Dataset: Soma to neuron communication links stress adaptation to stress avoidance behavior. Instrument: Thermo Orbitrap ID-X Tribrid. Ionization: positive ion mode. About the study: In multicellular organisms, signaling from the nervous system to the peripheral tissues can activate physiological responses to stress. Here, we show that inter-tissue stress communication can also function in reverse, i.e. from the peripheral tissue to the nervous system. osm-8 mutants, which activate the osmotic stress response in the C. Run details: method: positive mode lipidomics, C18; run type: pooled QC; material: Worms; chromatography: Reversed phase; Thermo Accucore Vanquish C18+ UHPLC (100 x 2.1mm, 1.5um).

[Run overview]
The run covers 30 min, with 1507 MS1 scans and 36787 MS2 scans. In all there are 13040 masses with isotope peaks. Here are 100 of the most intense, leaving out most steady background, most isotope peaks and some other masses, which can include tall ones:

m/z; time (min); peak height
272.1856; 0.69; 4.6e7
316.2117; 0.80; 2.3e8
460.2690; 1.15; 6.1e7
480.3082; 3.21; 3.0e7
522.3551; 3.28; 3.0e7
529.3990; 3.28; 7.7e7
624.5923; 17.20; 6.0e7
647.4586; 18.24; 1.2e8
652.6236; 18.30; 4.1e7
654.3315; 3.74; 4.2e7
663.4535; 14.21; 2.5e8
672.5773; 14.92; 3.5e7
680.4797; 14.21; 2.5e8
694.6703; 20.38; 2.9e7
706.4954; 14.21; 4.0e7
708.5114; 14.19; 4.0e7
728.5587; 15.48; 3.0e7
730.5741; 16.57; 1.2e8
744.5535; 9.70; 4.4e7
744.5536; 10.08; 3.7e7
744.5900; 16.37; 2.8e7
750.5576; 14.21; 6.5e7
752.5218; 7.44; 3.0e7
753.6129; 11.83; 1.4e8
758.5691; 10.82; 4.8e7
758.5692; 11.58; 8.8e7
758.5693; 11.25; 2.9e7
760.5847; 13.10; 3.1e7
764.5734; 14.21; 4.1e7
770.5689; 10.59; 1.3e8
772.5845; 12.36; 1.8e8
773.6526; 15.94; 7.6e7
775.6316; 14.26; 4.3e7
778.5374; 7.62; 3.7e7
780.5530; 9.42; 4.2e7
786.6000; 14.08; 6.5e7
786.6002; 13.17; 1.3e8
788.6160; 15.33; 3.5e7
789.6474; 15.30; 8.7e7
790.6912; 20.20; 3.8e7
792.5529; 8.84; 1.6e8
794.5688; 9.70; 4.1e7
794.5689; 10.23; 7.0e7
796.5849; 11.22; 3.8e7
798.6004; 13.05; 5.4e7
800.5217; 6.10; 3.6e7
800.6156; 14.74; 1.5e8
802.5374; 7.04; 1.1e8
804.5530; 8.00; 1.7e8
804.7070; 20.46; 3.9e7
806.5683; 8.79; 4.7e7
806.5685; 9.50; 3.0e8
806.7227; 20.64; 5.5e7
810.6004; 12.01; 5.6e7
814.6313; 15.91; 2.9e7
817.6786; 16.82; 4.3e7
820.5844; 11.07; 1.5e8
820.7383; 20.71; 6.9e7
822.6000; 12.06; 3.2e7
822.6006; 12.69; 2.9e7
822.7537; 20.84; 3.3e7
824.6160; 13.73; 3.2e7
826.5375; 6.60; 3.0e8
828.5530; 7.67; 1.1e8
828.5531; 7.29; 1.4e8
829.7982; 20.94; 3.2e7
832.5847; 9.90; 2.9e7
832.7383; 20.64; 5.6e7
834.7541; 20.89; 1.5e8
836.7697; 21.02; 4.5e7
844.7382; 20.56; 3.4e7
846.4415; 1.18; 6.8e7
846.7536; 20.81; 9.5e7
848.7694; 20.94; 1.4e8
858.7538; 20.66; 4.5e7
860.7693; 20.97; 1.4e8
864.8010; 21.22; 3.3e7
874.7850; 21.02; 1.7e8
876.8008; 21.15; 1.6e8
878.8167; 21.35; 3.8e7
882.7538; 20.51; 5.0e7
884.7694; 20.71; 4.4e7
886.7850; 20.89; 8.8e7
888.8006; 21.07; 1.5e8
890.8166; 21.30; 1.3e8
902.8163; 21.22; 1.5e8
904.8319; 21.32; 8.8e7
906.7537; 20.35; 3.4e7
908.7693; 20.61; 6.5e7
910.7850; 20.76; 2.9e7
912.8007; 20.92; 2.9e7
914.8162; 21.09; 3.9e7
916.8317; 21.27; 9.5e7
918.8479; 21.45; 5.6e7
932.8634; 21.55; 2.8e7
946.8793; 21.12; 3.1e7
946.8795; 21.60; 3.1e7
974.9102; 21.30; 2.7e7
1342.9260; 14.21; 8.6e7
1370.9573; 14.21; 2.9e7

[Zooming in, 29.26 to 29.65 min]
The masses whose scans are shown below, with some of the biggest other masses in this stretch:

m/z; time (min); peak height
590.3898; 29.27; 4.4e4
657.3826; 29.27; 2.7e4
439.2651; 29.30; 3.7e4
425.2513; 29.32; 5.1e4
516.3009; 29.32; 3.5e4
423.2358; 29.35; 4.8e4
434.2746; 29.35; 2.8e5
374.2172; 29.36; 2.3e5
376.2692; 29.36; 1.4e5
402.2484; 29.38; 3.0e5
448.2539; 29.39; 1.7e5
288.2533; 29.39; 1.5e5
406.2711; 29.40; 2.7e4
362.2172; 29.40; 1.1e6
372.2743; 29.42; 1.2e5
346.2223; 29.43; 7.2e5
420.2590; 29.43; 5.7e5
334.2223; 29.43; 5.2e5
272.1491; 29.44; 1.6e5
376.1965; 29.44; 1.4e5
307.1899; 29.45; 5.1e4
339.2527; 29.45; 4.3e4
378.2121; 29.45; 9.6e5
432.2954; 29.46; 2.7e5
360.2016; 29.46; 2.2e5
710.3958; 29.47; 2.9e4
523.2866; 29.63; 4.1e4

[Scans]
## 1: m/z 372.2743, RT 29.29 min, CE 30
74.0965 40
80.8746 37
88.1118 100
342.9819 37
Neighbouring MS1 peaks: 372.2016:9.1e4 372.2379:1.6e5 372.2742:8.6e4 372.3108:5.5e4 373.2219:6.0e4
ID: Composition C20H38NO5+; not identified further. Confidence 0.97.
Assigned peaks: 74.0965: C4H12N+; 88.1118: C5H14N+

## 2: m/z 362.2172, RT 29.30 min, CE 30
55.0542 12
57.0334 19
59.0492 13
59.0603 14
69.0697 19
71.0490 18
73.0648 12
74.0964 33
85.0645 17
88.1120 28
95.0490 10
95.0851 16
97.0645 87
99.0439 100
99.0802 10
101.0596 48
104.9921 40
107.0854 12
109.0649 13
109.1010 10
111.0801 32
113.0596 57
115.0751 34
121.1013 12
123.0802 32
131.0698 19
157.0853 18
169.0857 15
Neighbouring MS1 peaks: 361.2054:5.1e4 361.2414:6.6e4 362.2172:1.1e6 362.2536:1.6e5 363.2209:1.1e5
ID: Composition C17H32NO7+; not identified further. Confidence 0.98.
Assigned peaks: 55.0542: C4H7+; 57.0334: C3H5O+; 59.0492: C3H7O+; 69.0697: C5H9+; 71.0490: C4H7O+; 73.0648: C4H9O+; 85.0645: C5H9O+; 95.0490: C6H7O+; 95.0851: C7H11+; 97.0645: C6H9O+; 99.0439: C5H7O2+; 99.0802: C6H11O+; 101.0596: C5H9O2+; 107.0854: C8H11+; 109.0649: C7H9O+; 109.1010: C8H13+; 111.0801: C7H11O+; 113.0596: C6H9O2+; 115.0751: C6H11O2+; 121.1013: C9H13+; 123.0802: C8H11O+; 131.0698: C6H11O3+; 157.0853: C8H13O3+; 169.0857: C9H13O3+

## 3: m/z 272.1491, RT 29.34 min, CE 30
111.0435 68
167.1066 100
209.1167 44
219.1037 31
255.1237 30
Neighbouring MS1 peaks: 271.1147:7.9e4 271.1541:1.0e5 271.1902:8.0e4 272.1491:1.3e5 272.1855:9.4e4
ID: Ion formula probably C13H22NO5+. Confidence 0.83.
Assigned peaks: 111.0435: C6H7O2+; 167.1066: C10H15O2+; 209.1167: C12H17O3+ (loss of CH5NO2)

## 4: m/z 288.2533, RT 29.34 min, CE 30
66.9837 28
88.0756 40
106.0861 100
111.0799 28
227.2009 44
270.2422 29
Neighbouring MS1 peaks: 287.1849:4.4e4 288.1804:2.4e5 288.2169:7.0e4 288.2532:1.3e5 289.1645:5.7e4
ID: [M+H]+ of C16H33NO3: Lauryl diethanolamide, CCCCCCCCCCCC(=O)N(CCO)CCO, or an isomer much like it. Confidence 0.96.
Candidates for C16H33NO3 [M+H]+, with the chance of each: 15% Lauryl diethanolamide, CCCCCCCCCCCC(=O)N(CCO)CCO; 85% none of these
Assigned peaks: 88.0756: C4H10NO+; 106.0861: C4H12NO2+; 111.0799: C7H11O+; 227.2009: C14H27O2+ (loss of C2H7NO); 270.2422: C16H32NO2+ (loss of H2O)

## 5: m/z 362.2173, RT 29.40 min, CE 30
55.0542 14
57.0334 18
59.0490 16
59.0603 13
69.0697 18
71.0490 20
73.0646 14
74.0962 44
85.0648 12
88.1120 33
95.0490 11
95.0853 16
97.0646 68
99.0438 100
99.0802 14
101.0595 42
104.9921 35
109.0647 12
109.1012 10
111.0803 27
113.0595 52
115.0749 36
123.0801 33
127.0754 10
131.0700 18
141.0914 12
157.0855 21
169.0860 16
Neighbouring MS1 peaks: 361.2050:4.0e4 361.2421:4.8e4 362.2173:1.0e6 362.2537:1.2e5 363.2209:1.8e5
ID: Composition C17H32NO7+; not identified further. Confidence 0.98.
Assigned peaks: 55.0542: C4H7+; 57.0334: C3H5O+; 59.0490: C3H7O+; 69.0697: C5H9+; 71.0490: C4H7O+; 73.0646: C4H9O+; 85.0648: C5H9O+; 95.0490: C6H7O+; 95.0853: C7H11+; 97.0646: C6H9O+; 99.0438: C5H7O2+; 99.0802: C6H11O+; 101.0595: C5H9O2+; 109.0647: C7H9O+; 109.1012: C8H13+; 111.0803: C7H11O+; 113.0595: C6H9O2+; 115.0749: C6H11O2+; 123.0801: C8H11O+; 127.0754: C7H11O2+; 131.0700: C6H11O3+; 141.0914: C8H13O2+; 157.0855: C8H13O3+; 169.0860: C9H13O3+

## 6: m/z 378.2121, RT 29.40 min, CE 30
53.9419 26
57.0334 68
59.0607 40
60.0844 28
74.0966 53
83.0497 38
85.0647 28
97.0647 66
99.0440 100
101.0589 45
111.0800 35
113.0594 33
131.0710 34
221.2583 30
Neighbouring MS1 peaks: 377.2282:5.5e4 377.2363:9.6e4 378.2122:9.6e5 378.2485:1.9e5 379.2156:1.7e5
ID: Composition C17H32NO8+; not identified further. Confidence 0.98.
Assigned peaks: 57.0334: C3H5O+; 83.0497: C5H7O+; 85.0647: C5H9O+; 97.0647: C6H9O+; 99.0440: C5H7O2+; 101.0589: C5H9O2+; 111.0800: C7H11O+; 113.0594: C6H9O2+; 131.0710: C6H11O3+

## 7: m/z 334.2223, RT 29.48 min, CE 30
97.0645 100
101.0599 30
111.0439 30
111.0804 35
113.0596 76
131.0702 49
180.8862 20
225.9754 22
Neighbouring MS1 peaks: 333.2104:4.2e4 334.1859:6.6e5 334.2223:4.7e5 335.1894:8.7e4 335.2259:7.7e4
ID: Composition C16H32NO6+; not identified further. Confidence 0.95.
Assigned peaks: 97.0645: C6H9O+; 101.0599: C5H9O2+; 111.0439: C6H7O2+; 111.0804: C7H11O+; 113.0596: C6H9O2+; 131.0702: C6H11O3+

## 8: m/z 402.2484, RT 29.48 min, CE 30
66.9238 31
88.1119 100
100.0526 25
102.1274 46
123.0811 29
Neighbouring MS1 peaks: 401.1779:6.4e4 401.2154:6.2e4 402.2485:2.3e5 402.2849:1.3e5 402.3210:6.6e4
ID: Ion formula probably C20H36NO7+. This scan alone may not settle the call. Confidence 0.86. The spectrum may be mixed.
Assigned peaks: 88.1119: C5H14N+; 102.1274: C6H16N+; 123.0811: C8H11O+

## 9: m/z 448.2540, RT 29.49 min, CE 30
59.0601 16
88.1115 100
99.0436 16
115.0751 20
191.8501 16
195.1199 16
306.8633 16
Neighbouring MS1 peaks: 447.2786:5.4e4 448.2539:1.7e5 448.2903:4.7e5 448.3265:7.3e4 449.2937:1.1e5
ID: By mass alone: 115.0751 C6H11O2+, 99.0436 C5H7O2+, 88.1115 C5H14N+, 59.0601 C2H7N2+. The spectrum may be mixed.

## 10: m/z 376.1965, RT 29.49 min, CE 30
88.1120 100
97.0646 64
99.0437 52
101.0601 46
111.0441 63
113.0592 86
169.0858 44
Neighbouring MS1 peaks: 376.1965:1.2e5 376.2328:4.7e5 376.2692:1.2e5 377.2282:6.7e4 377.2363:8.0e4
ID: Ion formula probably C17H30NO8+. This scan alone may not settle the call. Confidence 0.84. The spectrum may be mixed.
Assigned peaks: 97.0646: C6H9O+; 99.0437: C5H7O2+; 101.0601: C5H9O2+; 111.0441: C6H7O2+; 113.0592: C6H9O2+; 169.0858: C9H13O3+

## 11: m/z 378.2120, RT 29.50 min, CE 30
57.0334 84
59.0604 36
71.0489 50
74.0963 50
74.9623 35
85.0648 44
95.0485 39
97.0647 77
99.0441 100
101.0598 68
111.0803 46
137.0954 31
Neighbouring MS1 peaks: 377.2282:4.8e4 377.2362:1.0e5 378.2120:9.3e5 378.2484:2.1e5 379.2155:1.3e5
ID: Ion formula probably C17H32NO8+. This scan alone may not settle the call. Confidence 0.89.
Assigned peaks: 57.0334: C3H5O+; 71.0489: C4H7O+; 85.0648: C5H9O+; 95.0485: C6H7O+; 97.0647: C6H9O+; 99.0441: C5H7O2+; 101.0598: C5H9O2+; 111.0803: C7H11O+; 137.0954: C9H13O+

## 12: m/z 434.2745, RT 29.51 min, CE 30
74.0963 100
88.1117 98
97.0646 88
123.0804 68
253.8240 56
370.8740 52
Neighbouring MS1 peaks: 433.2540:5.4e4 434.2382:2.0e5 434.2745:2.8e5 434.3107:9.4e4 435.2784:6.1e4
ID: Ion formula probably C21H40NO8+. This scan alone may not settle the call. Confidence 0.85. The spectrum may be mixed.
Assigned peaks: 74.0963: C4H12N+; 88.1117: C5H14N+; 97.0646: C6H9O+; 123.0804: C8H11O+

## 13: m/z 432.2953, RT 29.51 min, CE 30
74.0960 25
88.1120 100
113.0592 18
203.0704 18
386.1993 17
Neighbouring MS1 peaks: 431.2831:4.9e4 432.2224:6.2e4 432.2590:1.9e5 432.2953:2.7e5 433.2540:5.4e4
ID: Ion formula probably C22H42NO7+. This scan alone may not settle the call. Confidence 0.90. The spectrum may be mixed.
Assigned peaks: 74.0960: C4H12N+; 88.1120: C5H14N+; 113.0592: C6H9O2+; 203.0704: C12H11O3+

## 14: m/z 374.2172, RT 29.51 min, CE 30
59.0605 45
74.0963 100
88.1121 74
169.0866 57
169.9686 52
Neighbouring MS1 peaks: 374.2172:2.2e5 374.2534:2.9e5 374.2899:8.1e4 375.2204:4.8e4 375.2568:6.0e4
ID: Ion formula probably C18H32NO7+. This scan alone may not settle the call. Confidence 0.73. The spectrum may be mixed.
Assigned peaks: 74.0963: C4H12N+; 88.1121: C5H14N+

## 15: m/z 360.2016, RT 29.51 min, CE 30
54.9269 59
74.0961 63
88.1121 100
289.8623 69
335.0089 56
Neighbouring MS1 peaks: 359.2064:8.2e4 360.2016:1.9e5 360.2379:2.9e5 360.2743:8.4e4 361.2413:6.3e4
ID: Ion formula probably C17H30NO7+. This scan alone may not settle the call. Much of the strong signal is not assigned to this ion. The spectrum may be mixed.

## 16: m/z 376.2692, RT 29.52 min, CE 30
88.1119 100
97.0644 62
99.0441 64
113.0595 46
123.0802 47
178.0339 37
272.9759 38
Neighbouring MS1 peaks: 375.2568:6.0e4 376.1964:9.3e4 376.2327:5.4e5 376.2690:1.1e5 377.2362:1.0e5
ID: Ion formula probably C19H38NO6+. Confidence 0.62. The spectrum may be mixed.
Assigned peaks: 88.1119: C5H14N+; 97.0644: C6H9O+; 99.0441: C5H7O2+; 113.0595: C6H9O2+; 123.0802: C8H11O+; 178.0339: C5H8NO6+

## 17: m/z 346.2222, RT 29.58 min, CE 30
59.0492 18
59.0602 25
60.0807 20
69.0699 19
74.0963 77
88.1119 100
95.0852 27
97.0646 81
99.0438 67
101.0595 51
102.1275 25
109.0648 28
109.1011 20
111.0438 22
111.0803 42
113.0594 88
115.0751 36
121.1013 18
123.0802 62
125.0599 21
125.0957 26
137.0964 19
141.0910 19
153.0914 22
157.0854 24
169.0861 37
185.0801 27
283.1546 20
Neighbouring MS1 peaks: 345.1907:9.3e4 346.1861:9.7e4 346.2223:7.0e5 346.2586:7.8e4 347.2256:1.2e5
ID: Ion formula probably C17H32NO6+. This scan alone may not settle the call. Confidence 0.89.
Assigned peaks: 59.0492: C3H7O+; 60.0807: C3H10N+; 69.0699: C5H9+; 74.0963: C4H12N+; 88.1119: C5H14N+; 95.0852: C7H11+; 97.0646: C6H9O+; 99.0438: C5H7O2+; 101.0595: C5H9O2+; 102.1275: C6H16N+; 109.0648: C7H9O+; 109.1011: C8H13+; 111.0438: C6H7O2+; 111.0803: C7H11O+; 113.0594: C6H9O2+; 115.0751: C6H11O2+; 121.1013: C9H13+; 123.0802: C8H11O+; 125.0599: C7H9O2+; 125.0957: C8H13O+; 137.0964: C9H13O+; 141.0910: C8H13O2+; 153.0914: C9H13O2+; 157.0854: C8H13O3+; 169.0861: C9H13O3+; 185.0801: C9H13O4+

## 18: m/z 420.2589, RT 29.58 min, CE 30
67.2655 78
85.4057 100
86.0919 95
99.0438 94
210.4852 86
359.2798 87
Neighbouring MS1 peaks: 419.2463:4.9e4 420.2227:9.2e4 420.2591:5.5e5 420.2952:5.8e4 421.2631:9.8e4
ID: Composition C20H38NO8+; not identified further. This scan alone may not settle the call. Much of the strong signal is not assigned to this ion.

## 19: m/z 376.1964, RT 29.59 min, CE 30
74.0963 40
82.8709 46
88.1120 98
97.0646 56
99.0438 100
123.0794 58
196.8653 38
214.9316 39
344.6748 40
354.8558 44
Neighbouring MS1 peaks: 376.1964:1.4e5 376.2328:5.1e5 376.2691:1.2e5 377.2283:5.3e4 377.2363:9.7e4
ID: Ion formula probably C17H30NO8+. This scan alone may not settle the call. Confidence 0.84. The spectrum may be mixed.
Assigned peaks: 97.0646: C6H9O+; 99.0438: C5H7O2+; 123.0794: C8H11O+

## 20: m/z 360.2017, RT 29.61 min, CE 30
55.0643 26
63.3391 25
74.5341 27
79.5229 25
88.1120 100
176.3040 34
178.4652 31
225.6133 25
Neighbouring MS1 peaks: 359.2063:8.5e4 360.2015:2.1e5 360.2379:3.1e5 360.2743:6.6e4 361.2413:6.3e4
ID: Ion formula probably C17H30NO7+. This scan alone may not settle the call. Much of the strong signal is not assigned to this ion. The spectrum may be mixed.

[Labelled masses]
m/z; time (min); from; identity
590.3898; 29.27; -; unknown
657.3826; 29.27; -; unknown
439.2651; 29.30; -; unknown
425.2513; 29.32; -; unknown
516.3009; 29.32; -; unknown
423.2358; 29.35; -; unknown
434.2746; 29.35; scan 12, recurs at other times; tentatively C21H40NO8+ (the spectrum may be mixed) (perhaps background, or a peak's tail)
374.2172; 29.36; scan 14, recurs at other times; tentatively C18H32NO7+ (the spectrum may be mixed) (perhaps background, or a peak's tail)
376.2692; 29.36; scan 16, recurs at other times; tentatively C19H38NO6+ (the spectrum may be mixed) (perhaps background, or a peak's tail)
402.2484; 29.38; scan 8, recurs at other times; tentatively C20H36NO7+ (the spectrum may be mixed) (perhaps background, or a peak's tail)
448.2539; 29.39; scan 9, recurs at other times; unknown (perhaps background, or a peak's tail)
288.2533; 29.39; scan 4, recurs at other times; Lauryl diethanolamide or an isomer, C16H33NO3 [M+H]+, usually a lab contaminant (perhaps background, or a peak's tail)
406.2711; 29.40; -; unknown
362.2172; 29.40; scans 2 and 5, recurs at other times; C17H32NO7+ (perhaps background, or a peak's tail)
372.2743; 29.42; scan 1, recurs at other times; C20H38NO5+ (perhaps background, or a peak's tail)
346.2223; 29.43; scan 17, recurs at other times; tentatively C17H32NO6+ (perhaps background, or a peak's tail)
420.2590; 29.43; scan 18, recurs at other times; probably C20H38NO8+ (the spectrum may be mixed) (perhaps background, or a peak's tail)
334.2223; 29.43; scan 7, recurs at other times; C16H32NO6+ (perhaps background, or a peak's tail)
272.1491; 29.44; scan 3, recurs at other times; tentatively C13H22NO5+ (perhaps background, or a peak's tail)
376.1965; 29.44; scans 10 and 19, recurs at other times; tentatively C17H30NO8+ (the spectrum may be mixed) (perhaps background, or a peak's tail)
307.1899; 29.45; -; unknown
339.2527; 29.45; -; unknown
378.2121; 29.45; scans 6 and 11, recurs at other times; C17H32NO8+ (perhaps background, or a peak's tail)
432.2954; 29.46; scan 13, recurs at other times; tentatively C22H42NO7+ (the spectrum may be mixed) (perhaps background, or a peak's tail)
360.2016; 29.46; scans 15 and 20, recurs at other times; tentatively C17H30NO7+ (the spectrum may be mixed) (perhaps background, or a peak's tail)
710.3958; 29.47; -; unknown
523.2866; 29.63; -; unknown